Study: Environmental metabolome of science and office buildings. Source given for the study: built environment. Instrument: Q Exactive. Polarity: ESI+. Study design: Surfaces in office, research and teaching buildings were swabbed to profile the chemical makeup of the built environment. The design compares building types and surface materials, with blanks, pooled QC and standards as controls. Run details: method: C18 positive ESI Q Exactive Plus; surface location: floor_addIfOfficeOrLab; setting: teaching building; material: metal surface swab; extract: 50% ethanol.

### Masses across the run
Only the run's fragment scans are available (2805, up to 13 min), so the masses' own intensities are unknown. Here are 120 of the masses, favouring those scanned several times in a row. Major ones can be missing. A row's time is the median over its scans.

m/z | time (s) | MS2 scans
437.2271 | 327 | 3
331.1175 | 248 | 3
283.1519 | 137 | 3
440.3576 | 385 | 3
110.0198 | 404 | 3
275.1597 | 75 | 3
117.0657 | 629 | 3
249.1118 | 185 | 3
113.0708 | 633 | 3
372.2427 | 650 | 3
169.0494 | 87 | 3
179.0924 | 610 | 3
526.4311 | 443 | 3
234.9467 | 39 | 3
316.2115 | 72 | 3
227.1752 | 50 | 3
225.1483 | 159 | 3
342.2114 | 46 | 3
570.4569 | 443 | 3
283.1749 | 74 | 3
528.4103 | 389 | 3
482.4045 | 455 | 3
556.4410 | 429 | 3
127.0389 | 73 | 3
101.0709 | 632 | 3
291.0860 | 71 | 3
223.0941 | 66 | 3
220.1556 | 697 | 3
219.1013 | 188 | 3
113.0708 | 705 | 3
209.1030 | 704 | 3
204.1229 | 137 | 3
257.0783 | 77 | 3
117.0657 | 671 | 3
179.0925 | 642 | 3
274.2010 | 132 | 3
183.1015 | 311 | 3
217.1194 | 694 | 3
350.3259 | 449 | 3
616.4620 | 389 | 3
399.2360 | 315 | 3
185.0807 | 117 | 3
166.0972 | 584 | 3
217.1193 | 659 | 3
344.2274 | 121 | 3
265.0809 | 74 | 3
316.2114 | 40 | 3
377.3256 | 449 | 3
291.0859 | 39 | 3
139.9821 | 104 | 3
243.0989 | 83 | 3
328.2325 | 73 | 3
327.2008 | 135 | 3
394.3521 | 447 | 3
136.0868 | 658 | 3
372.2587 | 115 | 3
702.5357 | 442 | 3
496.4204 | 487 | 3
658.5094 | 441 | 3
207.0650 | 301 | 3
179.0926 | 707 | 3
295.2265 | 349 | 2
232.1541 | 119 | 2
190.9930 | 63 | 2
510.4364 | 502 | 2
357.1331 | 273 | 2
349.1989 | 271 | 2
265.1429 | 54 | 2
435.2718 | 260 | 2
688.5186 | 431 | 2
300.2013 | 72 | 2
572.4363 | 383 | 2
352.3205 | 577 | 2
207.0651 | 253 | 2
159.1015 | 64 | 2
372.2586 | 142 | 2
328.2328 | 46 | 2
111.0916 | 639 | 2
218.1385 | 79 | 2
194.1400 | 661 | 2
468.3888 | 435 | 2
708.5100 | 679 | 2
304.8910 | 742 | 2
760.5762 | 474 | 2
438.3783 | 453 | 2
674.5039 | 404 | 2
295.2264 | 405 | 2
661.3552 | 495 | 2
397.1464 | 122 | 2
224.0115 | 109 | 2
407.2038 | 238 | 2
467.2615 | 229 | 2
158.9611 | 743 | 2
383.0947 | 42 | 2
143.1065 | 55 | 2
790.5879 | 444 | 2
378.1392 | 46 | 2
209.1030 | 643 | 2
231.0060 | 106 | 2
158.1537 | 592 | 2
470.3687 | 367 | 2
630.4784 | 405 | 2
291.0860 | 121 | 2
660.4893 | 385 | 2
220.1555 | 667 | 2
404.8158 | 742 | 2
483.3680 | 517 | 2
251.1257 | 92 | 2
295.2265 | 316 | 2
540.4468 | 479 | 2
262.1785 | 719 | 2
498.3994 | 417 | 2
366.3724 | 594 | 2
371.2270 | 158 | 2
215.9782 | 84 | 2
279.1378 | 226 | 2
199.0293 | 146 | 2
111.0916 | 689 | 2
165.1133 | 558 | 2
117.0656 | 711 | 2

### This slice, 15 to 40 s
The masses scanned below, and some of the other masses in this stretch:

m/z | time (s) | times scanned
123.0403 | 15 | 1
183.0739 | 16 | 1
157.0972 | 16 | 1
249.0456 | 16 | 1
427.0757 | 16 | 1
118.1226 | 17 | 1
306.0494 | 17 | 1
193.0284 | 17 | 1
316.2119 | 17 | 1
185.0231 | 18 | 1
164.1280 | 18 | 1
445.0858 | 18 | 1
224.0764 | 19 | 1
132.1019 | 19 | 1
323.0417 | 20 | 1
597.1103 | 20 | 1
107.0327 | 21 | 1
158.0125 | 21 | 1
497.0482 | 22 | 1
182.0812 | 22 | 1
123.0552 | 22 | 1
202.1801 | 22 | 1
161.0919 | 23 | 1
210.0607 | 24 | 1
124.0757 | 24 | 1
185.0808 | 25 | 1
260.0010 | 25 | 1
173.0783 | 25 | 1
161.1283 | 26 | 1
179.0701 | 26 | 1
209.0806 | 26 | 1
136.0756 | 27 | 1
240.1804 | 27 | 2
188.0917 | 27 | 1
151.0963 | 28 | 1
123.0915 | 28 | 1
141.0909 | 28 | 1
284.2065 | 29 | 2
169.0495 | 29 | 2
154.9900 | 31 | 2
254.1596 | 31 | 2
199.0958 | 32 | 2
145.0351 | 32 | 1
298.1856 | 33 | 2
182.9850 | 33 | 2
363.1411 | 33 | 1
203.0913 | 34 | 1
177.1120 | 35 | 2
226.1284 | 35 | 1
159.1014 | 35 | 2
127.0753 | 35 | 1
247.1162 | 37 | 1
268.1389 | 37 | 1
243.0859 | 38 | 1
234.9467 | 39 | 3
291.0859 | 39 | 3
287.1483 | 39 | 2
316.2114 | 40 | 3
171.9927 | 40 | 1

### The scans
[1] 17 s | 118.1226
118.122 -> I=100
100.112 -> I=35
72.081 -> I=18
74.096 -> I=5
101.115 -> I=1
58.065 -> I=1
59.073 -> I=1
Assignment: [M+H]+ of C6H15NO, probably N,N-Diethylethanolamine, CCN(CC)CCO. (p = 0.89). Likely class: Organonitrogen compounds.
Candidates for C6H15NO [M+H]+, with the chance of each: 89% N,N-Diethylethanolamine, CCN(CC)CCO | 11% none of these
Fragment ions: m/z 72.081 C4H10N+ | m/z 74.096 C4H12N+ | m/z 100.112 C6H14N+ | m/z 118.122 C6H16NO+ precursor

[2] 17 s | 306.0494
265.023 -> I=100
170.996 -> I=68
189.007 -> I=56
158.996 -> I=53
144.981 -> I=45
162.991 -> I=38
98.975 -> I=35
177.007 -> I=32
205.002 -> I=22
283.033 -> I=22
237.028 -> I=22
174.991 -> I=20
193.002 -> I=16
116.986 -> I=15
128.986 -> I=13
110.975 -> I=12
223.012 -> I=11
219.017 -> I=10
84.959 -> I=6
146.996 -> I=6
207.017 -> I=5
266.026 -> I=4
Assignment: Likely metal adduct ion. (p = 0.81)

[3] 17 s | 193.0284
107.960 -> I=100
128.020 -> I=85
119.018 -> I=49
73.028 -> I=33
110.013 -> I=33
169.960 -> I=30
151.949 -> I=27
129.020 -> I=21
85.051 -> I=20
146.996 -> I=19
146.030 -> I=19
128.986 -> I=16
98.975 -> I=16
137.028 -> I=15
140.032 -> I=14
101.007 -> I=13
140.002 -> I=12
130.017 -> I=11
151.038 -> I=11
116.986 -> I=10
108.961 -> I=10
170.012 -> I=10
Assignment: Low-mass fragments fit 73.028 C3H5O2+.

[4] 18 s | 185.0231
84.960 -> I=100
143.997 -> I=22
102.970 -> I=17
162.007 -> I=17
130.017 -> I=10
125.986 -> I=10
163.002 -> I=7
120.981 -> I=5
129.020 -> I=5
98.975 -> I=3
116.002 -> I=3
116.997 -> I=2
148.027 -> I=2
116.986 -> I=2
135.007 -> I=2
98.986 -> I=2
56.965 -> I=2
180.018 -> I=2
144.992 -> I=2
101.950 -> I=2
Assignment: Reads as calcium adduct ion (CaC5H9N2O3+). (p = 0.72)

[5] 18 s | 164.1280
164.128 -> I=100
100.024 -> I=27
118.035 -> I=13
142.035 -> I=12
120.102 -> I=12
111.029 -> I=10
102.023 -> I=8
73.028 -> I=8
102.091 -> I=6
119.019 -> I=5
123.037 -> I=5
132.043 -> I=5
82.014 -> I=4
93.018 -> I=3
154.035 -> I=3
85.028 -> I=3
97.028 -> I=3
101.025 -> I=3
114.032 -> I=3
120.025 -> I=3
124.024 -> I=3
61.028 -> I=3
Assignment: Ion formula probably C7H18NO3+.

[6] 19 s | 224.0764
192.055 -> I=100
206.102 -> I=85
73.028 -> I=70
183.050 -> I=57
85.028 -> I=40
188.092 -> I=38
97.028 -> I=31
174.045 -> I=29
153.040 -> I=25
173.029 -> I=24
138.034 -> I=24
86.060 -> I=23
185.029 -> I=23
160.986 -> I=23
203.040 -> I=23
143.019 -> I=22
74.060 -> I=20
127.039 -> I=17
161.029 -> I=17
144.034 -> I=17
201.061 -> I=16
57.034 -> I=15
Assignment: Ion formula probably C7H14NO7+. Another ion of the same compound would help confirm this. Much of the strong signal is not assigned to this ion.

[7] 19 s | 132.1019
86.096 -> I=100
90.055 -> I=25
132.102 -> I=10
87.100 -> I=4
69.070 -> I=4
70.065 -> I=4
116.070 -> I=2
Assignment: Tentatively Leucine, CC(C)CC(N)C(=O)O or a related isomer (C6H13NO2, [M+H]+). (p = 0.55). Likely class: Carboxylic acids and derivatives.
Fragment ions: m/z 86.096 C5H12N+ | m/z 90.055 C3H8NO2+ | m/z 132.102 C6H14NO2+ precursor

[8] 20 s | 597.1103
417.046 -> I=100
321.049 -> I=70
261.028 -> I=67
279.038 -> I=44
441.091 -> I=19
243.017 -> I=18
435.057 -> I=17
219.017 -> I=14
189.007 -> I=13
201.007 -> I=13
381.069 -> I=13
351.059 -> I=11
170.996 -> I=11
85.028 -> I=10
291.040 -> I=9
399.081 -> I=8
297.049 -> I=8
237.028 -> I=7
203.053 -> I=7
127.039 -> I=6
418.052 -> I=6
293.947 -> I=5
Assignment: Losses from the precursor: C6H10O5 to 435.057, C6H12O6 to 417.046. Low-mass fragments fit 127.039 C6H7O3+, 85.028 C4H5O2+.

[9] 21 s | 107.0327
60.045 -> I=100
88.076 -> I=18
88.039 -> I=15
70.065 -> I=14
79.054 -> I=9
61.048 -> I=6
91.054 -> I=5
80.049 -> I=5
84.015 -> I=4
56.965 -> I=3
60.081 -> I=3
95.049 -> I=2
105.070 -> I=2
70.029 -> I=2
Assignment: Unassigned.

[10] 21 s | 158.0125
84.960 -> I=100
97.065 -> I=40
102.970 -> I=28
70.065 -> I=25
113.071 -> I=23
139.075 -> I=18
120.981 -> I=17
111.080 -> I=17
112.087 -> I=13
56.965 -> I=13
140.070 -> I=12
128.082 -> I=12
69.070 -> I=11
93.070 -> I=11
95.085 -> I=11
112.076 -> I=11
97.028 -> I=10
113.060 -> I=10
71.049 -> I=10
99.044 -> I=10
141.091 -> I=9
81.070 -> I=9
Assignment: Likely inorganic or metal-containing ion. This scan alone may not settle the call. (p = 0.78)

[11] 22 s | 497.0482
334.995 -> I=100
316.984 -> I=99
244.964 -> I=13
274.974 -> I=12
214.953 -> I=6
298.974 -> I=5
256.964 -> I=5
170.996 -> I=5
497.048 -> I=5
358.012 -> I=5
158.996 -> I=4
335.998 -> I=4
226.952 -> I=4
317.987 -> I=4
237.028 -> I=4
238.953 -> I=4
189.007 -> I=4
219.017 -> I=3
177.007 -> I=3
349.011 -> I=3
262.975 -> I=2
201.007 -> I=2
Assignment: Reads as iron adduct ion (FeC18H21N2O11+). (p = 0.63)

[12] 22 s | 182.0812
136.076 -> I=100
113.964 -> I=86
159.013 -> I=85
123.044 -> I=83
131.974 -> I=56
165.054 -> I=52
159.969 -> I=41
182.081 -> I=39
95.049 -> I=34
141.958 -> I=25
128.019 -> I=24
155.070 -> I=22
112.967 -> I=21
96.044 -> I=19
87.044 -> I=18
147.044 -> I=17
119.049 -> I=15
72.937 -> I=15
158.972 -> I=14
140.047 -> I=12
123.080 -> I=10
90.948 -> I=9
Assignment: [M+H]+ of C9H11NO3, probably Tyrosine, NC(Cc1ccc(O)cc1)C(=O)O. (p = 0.75).
Candidates for C9H11NO3 [M+H]+, with the chance of each: 75% Tyrosine, NC(Cc1ccc(O)cc1)C(=O)O | 25% none of these
Fragment ions: m/z 87.044 C4H7O2+ | m/z 95.049 C6H7O+ (*c1ccc(O)cc1) | m/z 96.044 C5H6NO+ | m/z 119.049 C8H7O+ | m/z 123.044 C7H7O2+ | m/z 123.080 C8H11O+ | m/z 136.076 C8H10NO+ tyrosine immonium | m/z 140.047 C7H8O3+• | m/z 147.044 C9H7O2+ | m/z 155.070 C8H11O3+ | m/z 165.054 C9H9O3+ | m/z 182.081 C9H12NO3+ precursor

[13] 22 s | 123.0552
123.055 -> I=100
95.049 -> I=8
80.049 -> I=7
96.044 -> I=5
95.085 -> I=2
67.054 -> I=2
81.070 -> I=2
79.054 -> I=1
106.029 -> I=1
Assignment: The ion is C6H7N2O+. (p = 1.00). Likely class: Pyridines and derivatives.
Fragment ions: m/z 67.054 C5H7+ | m/z 80.049 C5H6N+ | m/z 96.044 C5H6NO+ | m/z 106.029 C6H4NO+ | m/z 123.055 C6H7N2O+ precursor

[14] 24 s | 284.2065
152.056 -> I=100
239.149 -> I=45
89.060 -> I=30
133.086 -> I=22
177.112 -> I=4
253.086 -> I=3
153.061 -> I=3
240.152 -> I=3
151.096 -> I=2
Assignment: Ion formula probably C12H30NO6+.

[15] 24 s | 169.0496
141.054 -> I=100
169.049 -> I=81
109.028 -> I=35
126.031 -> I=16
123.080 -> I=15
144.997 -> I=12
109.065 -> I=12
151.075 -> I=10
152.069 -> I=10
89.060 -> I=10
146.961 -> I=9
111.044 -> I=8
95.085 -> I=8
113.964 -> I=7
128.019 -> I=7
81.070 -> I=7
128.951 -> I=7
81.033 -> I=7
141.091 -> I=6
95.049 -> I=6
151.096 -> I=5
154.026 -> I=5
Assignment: Ion C8H9O4+, likely [M+H]+ of C8H8O4; structure open. (p = 0.95).
Candidates for C8H8O4 [M+H]+, with the chance of each: 18% 2,6-Dimethoxyquinone, COC1=CC(=O)C=C(OC)C1=O | 14% 2,5-Dimethoxy-1,4-benzoquinone, COC1=CC(=O)C(OC)=CC1=O | 5% 4,5-dimethoxycyclohexa-3,5-diene-1,2-dione, COC1=CC(=O)C(=O)C=C1OC | 4% 3,5-dimethoxycyclohexa-3,5-diene-1,2-dione, COC1=CC(=O)C(=O)C(OC)=C1 | 59% none of these
Fragment ions: m/z 81.033 C5H5O+ | m/z 81.070 C6H9+ | m/z 95.049 C6H7O+ | m/z 109.028 C6H5O2+ | m/z 111.044 C6H7O2+ | m/z 126.031 C6H6O3+• | m/z 141.054 C7H9O3+ | m/z 169.049 C8H9O4+ precursor

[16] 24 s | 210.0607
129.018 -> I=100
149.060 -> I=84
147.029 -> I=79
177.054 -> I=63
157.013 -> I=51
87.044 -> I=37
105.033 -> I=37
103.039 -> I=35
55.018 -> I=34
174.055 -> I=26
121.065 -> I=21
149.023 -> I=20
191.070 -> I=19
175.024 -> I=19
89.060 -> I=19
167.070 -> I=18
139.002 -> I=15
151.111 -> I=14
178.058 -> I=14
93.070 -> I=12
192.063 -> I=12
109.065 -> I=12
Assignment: Ion C6H12NO7+, likely [M+NH4]+ of C6H8O7; structure open.

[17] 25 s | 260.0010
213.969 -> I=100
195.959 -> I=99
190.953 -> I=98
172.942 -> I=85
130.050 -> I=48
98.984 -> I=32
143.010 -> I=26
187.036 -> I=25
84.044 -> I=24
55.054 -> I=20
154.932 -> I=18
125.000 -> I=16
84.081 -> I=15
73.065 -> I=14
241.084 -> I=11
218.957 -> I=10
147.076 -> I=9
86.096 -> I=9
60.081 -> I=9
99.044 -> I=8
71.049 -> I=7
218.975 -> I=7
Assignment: Likely inorganic or metal-containing ion. This scan alone may not settle the call. (p = 0.78)

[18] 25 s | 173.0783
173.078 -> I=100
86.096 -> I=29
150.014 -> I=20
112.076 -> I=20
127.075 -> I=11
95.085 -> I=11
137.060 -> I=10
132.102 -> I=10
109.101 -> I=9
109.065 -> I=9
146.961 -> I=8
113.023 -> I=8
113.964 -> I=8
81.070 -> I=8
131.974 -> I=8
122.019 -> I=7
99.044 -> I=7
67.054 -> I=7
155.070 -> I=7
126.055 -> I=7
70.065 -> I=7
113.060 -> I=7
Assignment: Low-mass fragments fit 126.055 C6H8NO2+, 113.023 C5H5O3+, 99.044 C5H7O2+, 70.065 C4H8N+.

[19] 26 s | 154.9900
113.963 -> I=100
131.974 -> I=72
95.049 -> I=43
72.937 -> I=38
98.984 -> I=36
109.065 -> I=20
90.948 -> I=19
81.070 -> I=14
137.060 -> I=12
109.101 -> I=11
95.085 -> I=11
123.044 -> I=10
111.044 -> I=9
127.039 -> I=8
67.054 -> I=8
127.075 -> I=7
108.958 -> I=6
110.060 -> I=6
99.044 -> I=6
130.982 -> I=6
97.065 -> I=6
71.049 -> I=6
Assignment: Reads as iron adduct ion (FeC4H7N2O+). (p = 0.89)

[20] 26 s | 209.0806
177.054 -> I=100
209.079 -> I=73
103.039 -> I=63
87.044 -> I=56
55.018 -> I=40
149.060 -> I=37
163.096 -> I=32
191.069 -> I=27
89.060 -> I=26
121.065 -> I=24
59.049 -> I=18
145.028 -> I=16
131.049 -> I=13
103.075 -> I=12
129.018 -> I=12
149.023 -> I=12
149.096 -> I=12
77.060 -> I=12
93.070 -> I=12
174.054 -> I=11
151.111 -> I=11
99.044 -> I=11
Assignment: The ion is C11H13O4+. (p = 1.00).
Fragment ions: m/z 55.018 C3H3O+ | m/z 59.049 C3H7O+ | m/z 77.060 C3H9O2+ | m/z 87.044 C4H7O2+ | m/z 89.060 C4H9O2+ | m/z 93.070 C7H9+ | m/z 99.044 C5H7O2+ | m/z 103.039 C4H7O3+ | m/z 121.065 C8H9O+ | m/z 129.018 C5H5O4+ | m/z 131.049 C9H7O+ | m/z 145.028 C9H5O2+ | m/z 149.023 C8H5O3+ | m/z 149.060 C9H9O2+ | m/z 177.054 C10H9O3+ | m/z 191.069 C11H11O3+ | m/z 209.079 C11H13O4+ precursor

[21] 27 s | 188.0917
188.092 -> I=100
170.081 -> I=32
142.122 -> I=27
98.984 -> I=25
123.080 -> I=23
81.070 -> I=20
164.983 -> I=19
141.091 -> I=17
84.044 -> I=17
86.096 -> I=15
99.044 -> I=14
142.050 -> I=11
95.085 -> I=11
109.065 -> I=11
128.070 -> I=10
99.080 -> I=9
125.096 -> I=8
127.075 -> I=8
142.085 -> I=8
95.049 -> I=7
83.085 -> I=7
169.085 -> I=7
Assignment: Ion C8H14NO4+, likely [M+H]+ of C8H13NO4; structure open. (p = 0.79).
Fragment ions: m/z 81.070 C6H9+ | m/z 83.085 C6H11+ | m/z 84.044 C4H6NO+ | m/z 86.096 C5H12N+ | m/z 95.049 C6H7O+ | m/z 95.085 C7H11+ | m/z 99.044 C5H7O2+ | m/z 99.080 C6H11O+ | m/z 109.065 C7H9O+ | m/z 127.075 C7H11O2+ | m/z 128.070 C6H10NO2+ | m/z 142.050 C6H8NO3+ | m/z 142.085 C7H12NO2+ | m/z 170.081 C8H12NO3+ | m/z 188.092 C8H14NO4+ precursor

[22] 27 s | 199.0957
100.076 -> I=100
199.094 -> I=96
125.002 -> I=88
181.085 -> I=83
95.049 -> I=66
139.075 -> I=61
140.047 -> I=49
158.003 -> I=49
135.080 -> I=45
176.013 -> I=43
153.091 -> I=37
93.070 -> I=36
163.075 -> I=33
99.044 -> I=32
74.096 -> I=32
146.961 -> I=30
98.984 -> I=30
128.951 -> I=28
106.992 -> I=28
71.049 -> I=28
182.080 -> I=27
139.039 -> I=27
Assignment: Losses from the precursor: H2O to 181.085, CH2O2 to 153.091, C2H4O2 to 139.075, CH2O2 + H2O to 135.080. Low-mass fragments fit 153.091 C9H13O2+, 139.075 C8H11O2+, 139.039 C7H7O3+, 135.080 C9H11O+, 99.044 C5H7O2+, 95.049 C6H7O+, 93.070 C7H9+, 71.049 C4H7O+.

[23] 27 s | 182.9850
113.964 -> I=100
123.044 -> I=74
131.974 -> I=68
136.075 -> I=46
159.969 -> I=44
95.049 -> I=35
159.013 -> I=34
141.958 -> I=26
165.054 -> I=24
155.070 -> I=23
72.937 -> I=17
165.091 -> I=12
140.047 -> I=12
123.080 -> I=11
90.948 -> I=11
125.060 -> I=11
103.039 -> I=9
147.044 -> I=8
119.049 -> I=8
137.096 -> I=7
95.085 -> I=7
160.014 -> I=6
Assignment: Reads as iron adduct ion (FeC5H7N2O2+). (p = 0.93)

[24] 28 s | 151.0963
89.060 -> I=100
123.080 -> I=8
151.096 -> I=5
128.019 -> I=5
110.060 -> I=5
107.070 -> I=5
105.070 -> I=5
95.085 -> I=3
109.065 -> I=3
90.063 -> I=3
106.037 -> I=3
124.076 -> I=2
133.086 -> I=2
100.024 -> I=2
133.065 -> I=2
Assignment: [M+H]+ of C6H14O4, probably Triethylene glycol, OCCOCCOCCO. (p = 0.79). Likely class: Organooxygen compounds.
Candidates for C6H14O4 [M+H]+, with the chance of each: 79% Triethylene glycol, OCCOCCOCCO | 21% none of these
Fragment ions: m/z 89.060 C4H9O2+ (*CCOCCO) | m/z 107.070 C4H11O3+ | m/z 151.096 C6H15O4+ precursor

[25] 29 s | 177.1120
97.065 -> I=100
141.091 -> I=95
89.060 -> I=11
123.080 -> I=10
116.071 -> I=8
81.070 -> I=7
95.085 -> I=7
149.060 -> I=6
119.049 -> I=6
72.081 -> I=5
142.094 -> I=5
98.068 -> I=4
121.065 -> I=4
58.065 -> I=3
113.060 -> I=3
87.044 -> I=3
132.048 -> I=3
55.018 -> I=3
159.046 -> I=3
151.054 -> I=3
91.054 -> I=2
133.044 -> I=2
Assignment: Ion C8H17O4+, likely [M+H]+ of C8H16O4; structure open. (p = 0.94).
Candidates for C8H16O4 [M+H]+, with the chance of each: 8% CC(O)C1(O)CCC(O)OC1C (in silico) | 4% 2,3-Dihydropyrenophorolic acid, CC(O)CCC(O)CCC(=O)O | 88% none of these
Fragment ions: m/z 81.070 C6H9+ | m/z 89.060 C4H9O2+ | m/z 95.085 C7H11+ | m/z 97.065 C6H9O+ | m/z 123.080 C8H11O+ | m/z 141.091 C8H13O2+

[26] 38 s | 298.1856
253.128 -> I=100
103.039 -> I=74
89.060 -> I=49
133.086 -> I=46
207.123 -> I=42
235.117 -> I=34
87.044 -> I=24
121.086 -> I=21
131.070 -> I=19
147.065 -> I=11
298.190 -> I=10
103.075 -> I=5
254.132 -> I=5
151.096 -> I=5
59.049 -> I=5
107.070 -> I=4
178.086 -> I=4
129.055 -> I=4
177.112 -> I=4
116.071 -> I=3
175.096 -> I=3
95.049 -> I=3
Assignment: Ion C12H28NO7+, likely [M+NH4]+ of C12H24O7; structure open. (p = 0.97). Likely class: Carboxylic acids and derivatives.
Candidates for C12H24O7 [M+NH4]+, with the chance of each: 48% CCOC(=O)COCCOCCOCCOCCO | 52% none of these
Fragment ions: m/z 59.049 C3H7O+ | m/z 87.044 C4H7O2+ | m/z 89.060 C4H9O2+ | m/z 103.039 C4H7O3+ | m/z 103.075 C5H11O2+ | m/z 107.070 C4H11O3+ | m/z 121.086 C5H13O3+ | m/z 131.070 C6H11O3+ | m/z 133.086 C6H13O3+ | m/z 147.065 C6H11O4+ | m/z 151.096 C6H15O4+ | m/z 207.123 C9H19O5+ | m/z 235.117 C10H19O6+ | m/z 253.128 C10H21O7+

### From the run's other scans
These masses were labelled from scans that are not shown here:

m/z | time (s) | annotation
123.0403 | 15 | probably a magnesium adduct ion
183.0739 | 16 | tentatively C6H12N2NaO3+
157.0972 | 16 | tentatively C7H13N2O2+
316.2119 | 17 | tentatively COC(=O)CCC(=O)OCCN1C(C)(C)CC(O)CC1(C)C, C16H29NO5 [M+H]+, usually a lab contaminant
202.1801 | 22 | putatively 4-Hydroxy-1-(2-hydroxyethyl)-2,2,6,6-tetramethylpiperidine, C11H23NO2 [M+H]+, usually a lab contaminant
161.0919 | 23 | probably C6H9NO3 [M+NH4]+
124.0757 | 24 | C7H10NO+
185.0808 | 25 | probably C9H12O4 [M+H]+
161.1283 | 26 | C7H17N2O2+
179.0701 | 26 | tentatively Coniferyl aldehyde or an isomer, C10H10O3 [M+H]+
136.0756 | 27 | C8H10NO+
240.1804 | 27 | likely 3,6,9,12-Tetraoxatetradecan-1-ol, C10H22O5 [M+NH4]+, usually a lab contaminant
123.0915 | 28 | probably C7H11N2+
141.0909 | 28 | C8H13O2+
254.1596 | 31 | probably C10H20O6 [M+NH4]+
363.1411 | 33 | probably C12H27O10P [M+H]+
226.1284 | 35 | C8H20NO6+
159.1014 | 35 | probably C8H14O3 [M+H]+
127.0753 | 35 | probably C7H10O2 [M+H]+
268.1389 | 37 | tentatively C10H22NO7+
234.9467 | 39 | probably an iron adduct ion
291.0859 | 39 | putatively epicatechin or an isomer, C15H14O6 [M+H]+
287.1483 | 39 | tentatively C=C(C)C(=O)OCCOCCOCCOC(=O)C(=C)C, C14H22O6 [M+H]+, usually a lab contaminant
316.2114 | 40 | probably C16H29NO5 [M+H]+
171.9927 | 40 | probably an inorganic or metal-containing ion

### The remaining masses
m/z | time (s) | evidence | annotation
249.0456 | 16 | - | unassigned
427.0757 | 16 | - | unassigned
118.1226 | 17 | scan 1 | likely N,N-Diethylethanolamine, C6H15NO [M+H]+, usually a lab contaminant
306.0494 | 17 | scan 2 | probably a metal adduct ion
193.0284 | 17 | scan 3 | unassigned
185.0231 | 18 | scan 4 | probably a calcium adduct ion
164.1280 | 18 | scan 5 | tentatively C7H18NO3+
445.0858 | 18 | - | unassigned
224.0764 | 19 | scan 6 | tentatively C7H14NO7+ (the spectrum may be mixed)
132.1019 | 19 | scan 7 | tentatively Leucine or an isomer, C6H13NO2 [M+H]+
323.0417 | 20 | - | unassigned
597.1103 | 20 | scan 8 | unassigned
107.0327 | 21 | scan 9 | unassigned
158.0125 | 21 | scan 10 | probably an inorganic or metal-containing ion
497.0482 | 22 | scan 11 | probably an iron adduct ion
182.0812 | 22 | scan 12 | likely Tyrosine, C9H11NO3 [M+H]+
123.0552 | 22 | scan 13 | C6H7N2O+
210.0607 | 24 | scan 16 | probably C6H8O7 [M+NH4]+
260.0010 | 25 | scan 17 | probably an inorganic or metal-containing ion
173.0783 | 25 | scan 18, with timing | probably [M+Na]+ of the molecule that gives 151.0963 (likely Triethylene glycol), usually a lab contaminant
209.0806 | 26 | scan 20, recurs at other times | C11H13O4+ (perhaps background, or a peak's tail)
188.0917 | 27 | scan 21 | probably C8H13NO4 [M+H]+
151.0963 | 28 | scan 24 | likely Triethylene glycol, C6H14O4 [M+H]+, usually a lab contaminant
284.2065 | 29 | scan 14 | tentatively C12H30NO6+
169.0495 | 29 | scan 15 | probably C8H8O4 [M+H]+
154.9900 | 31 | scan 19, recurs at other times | probably an iron adduct ion (perhaps background, or a peak's tail)
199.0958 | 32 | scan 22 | unassigned
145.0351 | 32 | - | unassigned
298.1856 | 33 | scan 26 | probably C12H24O7 [M+NH4]+
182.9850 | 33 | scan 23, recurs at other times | probably an iron adduct ion (perhaps background, or a peak's tail)
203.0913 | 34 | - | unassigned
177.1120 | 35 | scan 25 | probably C8H16O4 [M+H]+
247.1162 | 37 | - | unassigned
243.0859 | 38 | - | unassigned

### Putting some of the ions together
- At 28 s, 2 masses probably come from one molecule, likely Triethylene glycol (C6H14O4), usually a lab contaminant: 151.0963 [M+H]+ and 173.0783 [M+Na]+.